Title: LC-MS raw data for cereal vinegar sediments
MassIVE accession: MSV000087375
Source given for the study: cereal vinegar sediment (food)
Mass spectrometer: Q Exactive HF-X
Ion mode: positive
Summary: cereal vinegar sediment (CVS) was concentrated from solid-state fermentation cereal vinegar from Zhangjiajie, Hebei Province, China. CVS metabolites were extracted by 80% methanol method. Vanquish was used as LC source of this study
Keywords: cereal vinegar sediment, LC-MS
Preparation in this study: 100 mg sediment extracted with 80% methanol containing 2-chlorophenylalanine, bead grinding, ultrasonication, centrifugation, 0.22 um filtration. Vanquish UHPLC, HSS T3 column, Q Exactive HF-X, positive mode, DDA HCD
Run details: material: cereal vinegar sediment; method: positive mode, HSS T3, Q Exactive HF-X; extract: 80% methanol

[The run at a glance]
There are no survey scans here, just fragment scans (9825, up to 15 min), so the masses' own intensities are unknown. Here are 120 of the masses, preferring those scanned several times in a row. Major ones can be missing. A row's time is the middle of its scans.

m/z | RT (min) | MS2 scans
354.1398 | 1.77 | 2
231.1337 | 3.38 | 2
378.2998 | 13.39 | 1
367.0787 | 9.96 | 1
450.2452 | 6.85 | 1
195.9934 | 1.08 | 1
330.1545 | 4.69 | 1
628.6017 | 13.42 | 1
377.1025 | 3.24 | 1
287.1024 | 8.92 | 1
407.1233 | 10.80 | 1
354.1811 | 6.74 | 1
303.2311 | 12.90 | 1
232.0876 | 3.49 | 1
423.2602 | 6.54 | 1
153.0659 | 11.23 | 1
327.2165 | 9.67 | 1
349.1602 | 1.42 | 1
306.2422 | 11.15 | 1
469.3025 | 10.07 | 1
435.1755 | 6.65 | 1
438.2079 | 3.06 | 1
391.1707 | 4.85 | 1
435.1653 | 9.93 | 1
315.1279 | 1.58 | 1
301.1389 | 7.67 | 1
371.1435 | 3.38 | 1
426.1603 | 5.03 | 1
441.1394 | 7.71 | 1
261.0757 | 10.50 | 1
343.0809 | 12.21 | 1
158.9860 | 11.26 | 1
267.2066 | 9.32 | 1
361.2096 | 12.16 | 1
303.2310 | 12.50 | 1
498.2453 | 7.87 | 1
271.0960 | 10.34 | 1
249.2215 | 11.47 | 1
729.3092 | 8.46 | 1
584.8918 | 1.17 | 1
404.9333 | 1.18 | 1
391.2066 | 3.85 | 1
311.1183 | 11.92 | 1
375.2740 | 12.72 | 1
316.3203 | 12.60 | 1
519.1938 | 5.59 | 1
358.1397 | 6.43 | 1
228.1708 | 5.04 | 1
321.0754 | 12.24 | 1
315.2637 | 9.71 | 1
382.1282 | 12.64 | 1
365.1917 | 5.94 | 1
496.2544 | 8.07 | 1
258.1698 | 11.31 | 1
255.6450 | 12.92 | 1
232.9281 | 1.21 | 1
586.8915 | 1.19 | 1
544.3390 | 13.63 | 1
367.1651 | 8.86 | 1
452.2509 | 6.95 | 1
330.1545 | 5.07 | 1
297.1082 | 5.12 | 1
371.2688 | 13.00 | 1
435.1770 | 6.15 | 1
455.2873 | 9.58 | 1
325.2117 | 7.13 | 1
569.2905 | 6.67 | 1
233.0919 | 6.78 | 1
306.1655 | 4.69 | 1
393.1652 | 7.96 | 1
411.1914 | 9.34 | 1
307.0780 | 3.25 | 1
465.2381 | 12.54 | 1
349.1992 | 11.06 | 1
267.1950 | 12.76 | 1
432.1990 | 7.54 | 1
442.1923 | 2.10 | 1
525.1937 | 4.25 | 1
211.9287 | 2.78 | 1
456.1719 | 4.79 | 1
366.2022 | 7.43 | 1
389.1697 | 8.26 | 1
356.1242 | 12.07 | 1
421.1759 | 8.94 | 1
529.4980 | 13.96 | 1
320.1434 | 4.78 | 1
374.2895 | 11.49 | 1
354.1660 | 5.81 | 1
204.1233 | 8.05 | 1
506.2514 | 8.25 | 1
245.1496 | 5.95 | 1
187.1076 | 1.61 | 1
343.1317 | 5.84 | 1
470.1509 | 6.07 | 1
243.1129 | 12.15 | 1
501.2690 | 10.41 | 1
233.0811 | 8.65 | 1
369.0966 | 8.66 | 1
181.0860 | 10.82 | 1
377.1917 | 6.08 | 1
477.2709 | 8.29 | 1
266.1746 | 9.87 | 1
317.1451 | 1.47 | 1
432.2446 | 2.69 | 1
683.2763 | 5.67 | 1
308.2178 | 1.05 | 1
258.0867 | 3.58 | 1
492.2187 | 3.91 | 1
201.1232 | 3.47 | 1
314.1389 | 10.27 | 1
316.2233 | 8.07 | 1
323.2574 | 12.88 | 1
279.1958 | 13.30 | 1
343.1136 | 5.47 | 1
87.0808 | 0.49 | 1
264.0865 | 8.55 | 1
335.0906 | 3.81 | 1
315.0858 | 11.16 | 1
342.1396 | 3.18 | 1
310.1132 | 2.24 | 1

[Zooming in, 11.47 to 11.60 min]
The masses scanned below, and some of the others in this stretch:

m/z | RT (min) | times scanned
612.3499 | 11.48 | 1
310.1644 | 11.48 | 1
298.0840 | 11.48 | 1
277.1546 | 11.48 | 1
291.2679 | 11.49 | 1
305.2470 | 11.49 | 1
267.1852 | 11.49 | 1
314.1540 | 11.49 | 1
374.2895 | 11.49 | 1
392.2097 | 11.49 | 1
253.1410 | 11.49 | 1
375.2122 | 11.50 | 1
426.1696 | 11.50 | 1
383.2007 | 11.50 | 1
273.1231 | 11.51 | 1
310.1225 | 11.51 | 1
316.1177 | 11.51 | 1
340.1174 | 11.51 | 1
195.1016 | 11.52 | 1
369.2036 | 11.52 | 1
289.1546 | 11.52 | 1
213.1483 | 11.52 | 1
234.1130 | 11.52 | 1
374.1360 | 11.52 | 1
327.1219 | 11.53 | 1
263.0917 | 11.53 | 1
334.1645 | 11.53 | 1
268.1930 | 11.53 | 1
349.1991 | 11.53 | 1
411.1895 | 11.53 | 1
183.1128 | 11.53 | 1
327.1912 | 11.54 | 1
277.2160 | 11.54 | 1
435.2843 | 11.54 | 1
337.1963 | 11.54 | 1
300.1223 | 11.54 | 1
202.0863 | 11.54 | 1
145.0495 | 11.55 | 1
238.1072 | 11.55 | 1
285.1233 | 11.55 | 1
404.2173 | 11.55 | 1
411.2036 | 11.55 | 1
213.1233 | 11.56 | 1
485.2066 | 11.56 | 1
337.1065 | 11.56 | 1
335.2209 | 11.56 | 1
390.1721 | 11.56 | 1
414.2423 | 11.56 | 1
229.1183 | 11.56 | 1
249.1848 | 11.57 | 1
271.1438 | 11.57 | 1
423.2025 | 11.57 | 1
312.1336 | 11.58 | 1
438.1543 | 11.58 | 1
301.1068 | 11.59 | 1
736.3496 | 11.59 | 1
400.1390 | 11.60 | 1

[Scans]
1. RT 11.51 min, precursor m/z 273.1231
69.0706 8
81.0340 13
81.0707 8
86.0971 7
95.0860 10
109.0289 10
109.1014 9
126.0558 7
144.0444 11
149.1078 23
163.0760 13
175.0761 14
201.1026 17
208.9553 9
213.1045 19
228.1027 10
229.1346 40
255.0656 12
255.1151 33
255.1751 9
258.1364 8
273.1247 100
The ion is C15H17N2O3+.
Fragment ions:
273.1247: C15H17N2O3+ precursor
229.1346: C14H17N2O+
228.1027: C14H14NO2+
201.1026: C12H13N2O+
175.0761: C11H11O2+
163.0760: C10H11O2+
149.1078: C9H13N2+
144.0444: C9H6NO+
126.0558: C6H8NO2+
109.1014: C8H13+
109.0289: C6H5O2+
95.0860: C7H11+
86.0971: C5H12N+
81.0707: C6H9+
81.0340: C5H5O+
69.0706: C5H9+

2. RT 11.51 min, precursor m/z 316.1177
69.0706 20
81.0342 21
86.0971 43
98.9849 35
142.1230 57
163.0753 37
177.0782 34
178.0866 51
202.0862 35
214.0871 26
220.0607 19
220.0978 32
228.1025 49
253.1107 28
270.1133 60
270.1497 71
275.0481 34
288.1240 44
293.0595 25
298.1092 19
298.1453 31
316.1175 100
Ion formula probably C17H18NO5+.
Fragment ions:
316.1175: C17H18NO5+ precursor
298.1092: C17H16NO4+
288.1240: C16H18NO4+
270.1133: C16H16NO3+
253.1107: C16H15NO2+•
228.1025: C14H14NO2+
220.0978: C12H14NO3+
220.0607: C11H10NO4+
214.0871: C13H12NO2+
202.0862: C12H12NO2+
178.0866: C10H12NO2+
163.0753: C10H11O2+
86.0971: C5H12N+
81.0342: C5H5O+
69.0706: C5H9+

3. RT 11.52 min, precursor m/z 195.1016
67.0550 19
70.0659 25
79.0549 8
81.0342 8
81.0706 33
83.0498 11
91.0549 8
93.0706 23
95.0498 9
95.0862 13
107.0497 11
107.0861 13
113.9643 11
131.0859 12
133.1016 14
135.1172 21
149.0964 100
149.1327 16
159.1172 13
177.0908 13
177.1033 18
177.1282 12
Formula C11H14O3 ([M+H]+), rings plus double bonds: 5. No structure assigned.
Fragment ions:
149.0964: C10H13O+
133.1016: C10H13+
131.0859: C10H11+
107.0861: C8H11+
107.0497: C7H7O+
95.0862: C7H11+
95.0498: C6H7O+
93.0706: C7H9+
91.0549: C7H7+
83.0498: C5H7O+
81.0706: C6H9+
81.0342: C5H5O+
79.0549: C6H7+
67.0550: C5H7+

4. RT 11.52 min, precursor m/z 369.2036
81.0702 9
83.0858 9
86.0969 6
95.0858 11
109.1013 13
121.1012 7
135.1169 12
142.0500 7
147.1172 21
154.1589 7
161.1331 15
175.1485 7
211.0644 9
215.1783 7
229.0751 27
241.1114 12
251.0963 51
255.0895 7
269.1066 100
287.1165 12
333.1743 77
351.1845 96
Small ions: 161.1331 C12H17+, 147.1172 C11H15+, 142.0500 C6H8NO3+, 135.1169 C10H15+, 121.1012 C9H13+, 109.1013 C8H13+, 95.0858 C7H11+, 86.0969 C5H12N+, 83.0858 C6H11+, 81.0702 C6H9+.

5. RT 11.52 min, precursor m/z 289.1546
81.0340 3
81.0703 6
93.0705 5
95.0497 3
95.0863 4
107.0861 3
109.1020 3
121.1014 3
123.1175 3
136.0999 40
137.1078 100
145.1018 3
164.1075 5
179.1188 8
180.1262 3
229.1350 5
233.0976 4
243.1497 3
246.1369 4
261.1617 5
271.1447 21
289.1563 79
Ion formula probably C16H21N2O3+.
Fragment ions:
289.1563: C16H21N2O3+ precursor
271.1447: C16H19N2O2+
261.1617: C15H21N2O2+
229.1350: C14H17N2O+
179.1188: C10H15N2O+
164.1075: C10H14NO+
137.1078: C8H13N2+
136.0999: C8H12N2+•
95.0863: C7H11+
93.0705: C7H9+
81.0703: C6H9+

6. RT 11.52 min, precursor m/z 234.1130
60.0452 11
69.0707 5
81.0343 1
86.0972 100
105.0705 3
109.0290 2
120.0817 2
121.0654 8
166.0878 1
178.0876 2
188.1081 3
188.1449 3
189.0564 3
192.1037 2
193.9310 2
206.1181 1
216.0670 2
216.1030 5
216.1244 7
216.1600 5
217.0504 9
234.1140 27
Ion formula probably C13H16NO3+.
Fragment ions:
234.1140: C13H16NO3+ precursor
216.1030: C13H14NO2+
121.0654: C8H9O+
86.0972: C5H12N+
69.0707: C5H9+
60.0452: C2H6NO+

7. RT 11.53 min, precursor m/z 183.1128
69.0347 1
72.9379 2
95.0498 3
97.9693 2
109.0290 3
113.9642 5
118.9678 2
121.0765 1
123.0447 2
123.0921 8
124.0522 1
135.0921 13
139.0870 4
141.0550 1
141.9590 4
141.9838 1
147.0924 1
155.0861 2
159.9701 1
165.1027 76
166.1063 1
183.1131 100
The ion is C9H15N2O2+.
Fragment ions:
183.1131: C9H15N2O2+ precursor
165.1027: C9H13N2O+
139.0870: C7H11N2O+
135.0921: C8H11N2+
123.0921: C7H11N2+
109.0290: C6H5O2+
95.0498: C6H7O+

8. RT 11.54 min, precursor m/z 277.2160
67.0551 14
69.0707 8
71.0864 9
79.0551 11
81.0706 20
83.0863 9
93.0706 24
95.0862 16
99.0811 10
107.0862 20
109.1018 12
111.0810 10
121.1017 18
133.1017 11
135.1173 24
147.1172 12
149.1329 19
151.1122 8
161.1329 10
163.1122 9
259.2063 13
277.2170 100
The ion is C18H29O2+.
Fragment ions:
277.2170: C18H29O2+ precursor
259.2063: C18H27O+
163.1122: C11H15O+
161.1329: C12H17+
151.1122: C10H15O+
149.1329: C11H17+
147.1172: C11H15+
135.1173: C10H15+
133.1017: C10H13+
121.1017: C9H13+
111.0810: C7H11O+
109.1018: C8H13+
107.0862: C8H11+
99.0811: C6H11O+
95.0862: C7H11+
93.0706: C7H9+
83.0863: C6H11+
81.0706: C6H9+
79.0551: C6H7+
71.0864: C5H11+
69.0707: C5H9+
67.0551: C5H7+

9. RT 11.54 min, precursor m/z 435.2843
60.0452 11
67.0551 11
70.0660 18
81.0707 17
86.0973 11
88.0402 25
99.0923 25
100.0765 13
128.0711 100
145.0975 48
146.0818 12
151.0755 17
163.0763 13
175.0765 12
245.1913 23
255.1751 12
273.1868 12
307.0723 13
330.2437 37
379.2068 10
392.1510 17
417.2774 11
Ion formula probably C24H39N2O5+.
Fragment ions:
417.2774: C24H37N2O4+
330.2437: C21H32NO2+
273.1868: C18H25O2+
255.1751: C18H23O+
245.1913: C17H25O+
175.0765: C11H11O2+
163.0763: C10H11O2+
151.0755: C9H11O2+
146.0818: C6H12NO3+
145.0975: C6H13N2O2+
128.0711: C6H10NO2+
100.0765: C5H10NO+
99.0923: C5H11N2+
88.0402: C3H6NO2+
86.0973: C5H12N+
81.0707: C6H9+
70.0660: C4H8N+
67.0551: C5H7+
60.0452: C2H6NO+

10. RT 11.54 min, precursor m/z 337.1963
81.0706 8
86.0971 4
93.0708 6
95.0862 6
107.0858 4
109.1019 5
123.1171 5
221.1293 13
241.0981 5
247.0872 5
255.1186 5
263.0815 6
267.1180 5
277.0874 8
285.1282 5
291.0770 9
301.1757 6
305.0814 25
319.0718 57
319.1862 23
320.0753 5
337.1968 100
Mass differences fit H2O to 319.1862, 2 H2O to 301.1757. Small ions: 123.1171 C9H15+, 109.1019 C8H13+, 107.0858 C8H11+, 95.0862 C7H11+, 93.0708 C7H9+, 86.0971 C5H12N+, 81.0706 C6H9+.

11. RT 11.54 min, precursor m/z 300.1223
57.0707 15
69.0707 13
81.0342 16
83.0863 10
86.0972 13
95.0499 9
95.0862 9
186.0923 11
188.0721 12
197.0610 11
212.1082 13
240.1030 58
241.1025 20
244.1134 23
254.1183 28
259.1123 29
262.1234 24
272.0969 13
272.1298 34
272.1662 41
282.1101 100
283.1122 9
Mass differences fit CO to 272.1298, CH2O2 to 254.1183, C2H4O2 to 240.1030. Small ions: 95.0862 C7H11+, 95.0499 C6H7O+, 86.0972 C5H12N+, 83.0863 C6H11+, 81.0342 C5H5O+, 69.0707 C5H9+, 57.0707 C4H9+.

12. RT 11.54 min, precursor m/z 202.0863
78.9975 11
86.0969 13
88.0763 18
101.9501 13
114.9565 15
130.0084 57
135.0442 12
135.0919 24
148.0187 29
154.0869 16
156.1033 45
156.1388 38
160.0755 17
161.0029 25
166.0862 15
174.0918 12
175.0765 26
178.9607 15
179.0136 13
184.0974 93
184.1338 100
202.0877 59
Mass differences fit HCN to 175.0765, CO to 174.0918, C2H2O to 160.0755. Small ions: 154.0869 C8H12NO2+, 88.0763 C4H10NO+.

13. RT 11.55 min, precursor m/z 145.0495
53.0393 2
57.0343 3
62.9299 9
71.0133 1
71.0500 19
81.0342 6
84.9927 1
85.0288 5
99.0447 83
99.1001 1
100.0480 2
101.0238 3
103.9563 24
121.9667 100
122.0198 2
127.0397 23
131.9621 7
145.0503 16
The ion is C6H9O4+.
Fragment ions:
145.0503: C6H9O4+ precursor
127.0397: C6H7O3+
99.0447: C5H7O2+
85.0288: C4H5O2+
81.0342: C5H5O+
71.0500: C4H7O+

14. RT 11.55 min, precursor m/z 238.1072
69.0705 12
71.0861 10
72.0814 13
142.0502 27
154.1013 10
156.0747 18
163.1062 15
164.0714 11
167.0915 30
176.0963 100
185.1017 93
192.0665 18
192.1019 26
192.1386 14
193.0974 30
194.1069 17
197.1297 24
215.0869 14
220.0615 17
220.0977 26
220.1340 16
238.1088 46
Ion formula probably C12H16NO4+. Some main peaks are unassigned, so the spectrum may be mixed.

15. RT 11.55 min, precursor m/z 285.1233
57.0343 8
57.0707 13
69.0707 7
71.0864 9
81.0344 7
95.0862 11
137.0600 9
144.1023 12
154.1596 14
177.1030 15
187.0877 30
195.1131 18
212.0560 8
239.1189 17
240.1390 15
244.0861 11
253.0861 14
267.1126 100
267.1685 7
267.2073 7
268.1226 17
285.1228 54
Mass differences fit CH2O2 to 239.1189. Small ions: 144.1023 C7H14NO2+, 95.0862 C7H11+, 81.0344 C5H5O+, 71.0864 C5H11+, 69.0707 C5H9+, 57.0707 C4H9+, 57.0343 C3H5O+.

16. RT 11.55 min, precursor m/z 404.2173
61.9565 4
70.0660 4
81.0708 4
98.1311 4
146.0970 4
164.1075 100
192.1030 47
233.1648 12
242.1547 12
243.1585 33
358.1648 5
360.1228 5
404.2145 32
Small ions: 164.1075 C10H14NO+. Candidate ion formulas, none certain: C21H30N3O5+ 0.47.

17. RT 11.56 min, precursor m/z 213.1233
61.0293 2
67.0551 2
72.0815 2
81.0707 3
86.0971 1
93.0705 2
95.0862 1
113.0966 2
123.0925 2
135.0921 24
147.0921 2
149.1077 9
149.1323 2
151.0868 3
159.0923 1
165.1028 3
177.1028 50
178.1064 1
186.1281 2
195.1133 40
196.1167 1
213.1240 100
The ion is C10H17N2O3+. Likely class: Diazines. May be an in-source fragment.
Fragment ions:
213.1240: C10H17N2O3+ precursor
195.1133: C10H15N2O2+
177.1028: C10H13N2O+
165.1028: C9H13N2O+
151.0868: C8H11N2O+
149.1077: C9H13N2+
135.0921: C8H11N2+
93.0705: C7H9+
81.0707: C6H9+
72.0815: C4H10N+
67.0551: C5H7+
61.0293: C2H5O2+

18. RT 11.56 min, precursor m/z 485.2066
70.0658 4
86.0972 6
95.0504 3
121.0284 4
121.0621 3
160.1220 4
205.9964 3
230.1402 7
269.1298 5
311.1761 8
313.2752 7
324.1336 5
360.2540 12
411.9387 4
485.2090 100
Small ions: 86.0972 C5H12N+, 70.0658 C4H8N+. Possible markers: 86.0972 (leucine or isoleucine immonium), 70.0658 (proline immonium).

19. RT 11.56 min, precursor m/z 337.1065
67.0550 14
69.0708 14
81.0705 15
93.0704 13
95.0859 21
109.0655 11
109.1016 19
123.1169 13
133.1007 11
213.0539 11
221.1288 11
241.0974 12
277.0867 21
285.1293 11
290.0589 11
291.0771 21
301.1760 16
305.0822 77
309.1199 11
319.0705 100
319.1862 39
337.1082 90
Ion formula probably C20H17O5+.

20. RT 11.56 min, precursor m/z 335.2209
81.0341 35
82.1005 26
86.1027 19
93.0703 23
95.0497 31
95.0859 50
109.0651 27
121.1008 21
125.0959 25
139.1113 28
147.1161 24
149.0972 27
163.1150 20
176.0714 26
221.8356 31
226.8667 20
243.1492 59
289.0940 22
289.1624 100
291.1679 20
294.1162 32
Ion formula probably C20H31O4+. This spectrum alone may not be enough to confirm it.

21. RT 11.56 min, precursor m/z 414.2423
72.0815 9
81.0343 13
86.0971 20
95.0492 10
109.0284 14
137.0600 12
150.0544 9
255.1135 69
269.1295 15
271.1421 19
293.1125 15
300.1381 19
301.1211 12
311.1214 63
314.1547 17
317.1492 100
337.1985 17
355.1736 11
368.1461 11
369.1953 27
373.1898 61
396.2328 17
Mass differences fit H2O to 396.2328. Small ions: 86.0971 C5H12N+, 81.0343 C5H5O+, 72.0815 C4H10N+. Possible markers: 86.0971 (leucine or isoleucine immonium).

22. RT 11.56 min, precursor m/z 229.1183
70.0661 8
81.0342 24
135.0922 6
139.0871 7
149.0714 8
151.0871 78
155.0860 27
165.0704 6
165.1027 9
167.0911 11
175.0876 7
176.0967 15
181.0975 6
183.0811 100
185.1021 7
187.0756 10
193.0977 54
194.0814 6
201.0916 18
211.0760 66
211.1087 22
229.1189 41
The ion is C10H17N2O4+. A better scan would help confirm this.

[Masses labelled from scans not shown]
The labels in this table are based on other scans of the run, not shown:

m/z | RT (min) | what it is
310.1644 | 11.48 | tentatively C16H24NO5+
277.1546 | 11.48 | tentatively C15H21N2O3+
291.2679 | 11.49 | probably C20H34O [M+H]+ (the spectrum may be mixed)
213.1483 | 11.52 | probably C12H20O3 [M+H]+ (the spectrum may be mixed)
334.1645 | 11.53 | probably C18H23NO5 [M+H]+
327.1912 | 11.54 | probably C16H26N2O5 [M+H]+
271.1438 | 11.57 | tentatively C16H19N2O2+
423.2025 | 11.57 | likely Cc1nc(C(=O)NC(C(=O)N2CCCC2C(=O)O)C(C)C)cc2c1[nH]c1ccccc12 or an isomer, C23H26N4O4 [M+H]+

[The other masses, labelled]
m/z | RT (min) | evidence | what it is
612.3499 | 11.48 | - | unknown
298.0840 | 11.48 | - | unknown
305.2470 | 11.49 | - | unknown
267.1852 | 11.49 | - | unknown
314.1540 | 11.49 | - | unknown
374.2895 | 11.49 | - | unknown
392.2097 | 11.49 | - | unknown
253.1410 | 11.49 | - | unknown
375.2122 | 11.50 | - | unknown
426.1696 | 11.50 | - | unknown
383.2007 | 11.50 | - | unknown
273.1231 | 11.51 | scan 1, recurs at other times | C15H17N2O3+ (perhaps background, or a peak's tail)
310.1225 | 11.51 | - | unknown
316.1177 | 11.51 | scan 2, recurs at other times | tentatively C17H18NO5+ (perhaps background, or a peak's tail)
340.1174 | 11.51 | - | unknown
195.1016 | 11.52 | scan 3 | probably C11H14O3 [M+H]+
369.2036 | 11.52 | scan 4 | unknown
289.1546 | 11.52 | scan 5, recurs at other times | tentatively C16H21N2O3+ (perhaps background, or a peak's tail)
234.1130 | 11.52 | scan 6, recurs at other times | tentatively C13H16NO3+ (perhaps background, or a peak's tail)
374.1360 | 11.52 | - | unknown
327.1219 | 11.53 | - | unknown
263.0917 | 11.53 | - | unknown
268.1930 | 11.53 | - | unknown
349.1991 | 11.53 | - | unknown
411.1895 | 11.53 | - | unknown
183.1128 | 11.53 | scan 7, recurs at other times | C9H15N2O2+ (perhaps background, or a peak's tail)
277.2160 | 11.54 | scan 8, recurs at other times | C18H29O2+ (perhaps background, or a peak's tail)
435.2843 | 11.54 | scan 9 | tentatively C24H39N2O5+
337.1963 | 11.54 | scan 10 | unknown
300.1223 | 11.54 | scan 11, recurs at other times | unknown (perhaps background, or a peak's tail)
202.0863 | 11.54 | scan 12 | unknown
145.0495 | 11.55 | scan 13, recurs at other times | C6H9O4+ (perhaps background, or a peak's tail)
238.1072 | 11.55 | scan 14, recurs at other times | tentatively C12H16NO4+ (the spectrum may be mixed) (perhaps background, or a peak's tail)
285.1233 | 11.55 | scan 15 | unknown
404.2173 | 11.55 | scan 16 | unknown
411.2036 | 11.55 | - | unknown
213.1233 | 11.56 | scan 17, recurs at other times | C10H17N2O3+ (perhaps background, or a peak's tail)
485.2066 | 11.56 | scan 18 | unknown
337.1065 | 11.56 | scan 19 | tentatively C20H17O5+
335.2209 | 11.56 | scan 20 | tentatively C20H31O4+
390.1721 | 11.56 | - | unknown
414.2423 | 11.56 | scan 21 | unknown
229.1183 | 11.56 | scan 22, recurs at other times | probably C10H17N2O4+ (perhaps background, or a peak's tail)
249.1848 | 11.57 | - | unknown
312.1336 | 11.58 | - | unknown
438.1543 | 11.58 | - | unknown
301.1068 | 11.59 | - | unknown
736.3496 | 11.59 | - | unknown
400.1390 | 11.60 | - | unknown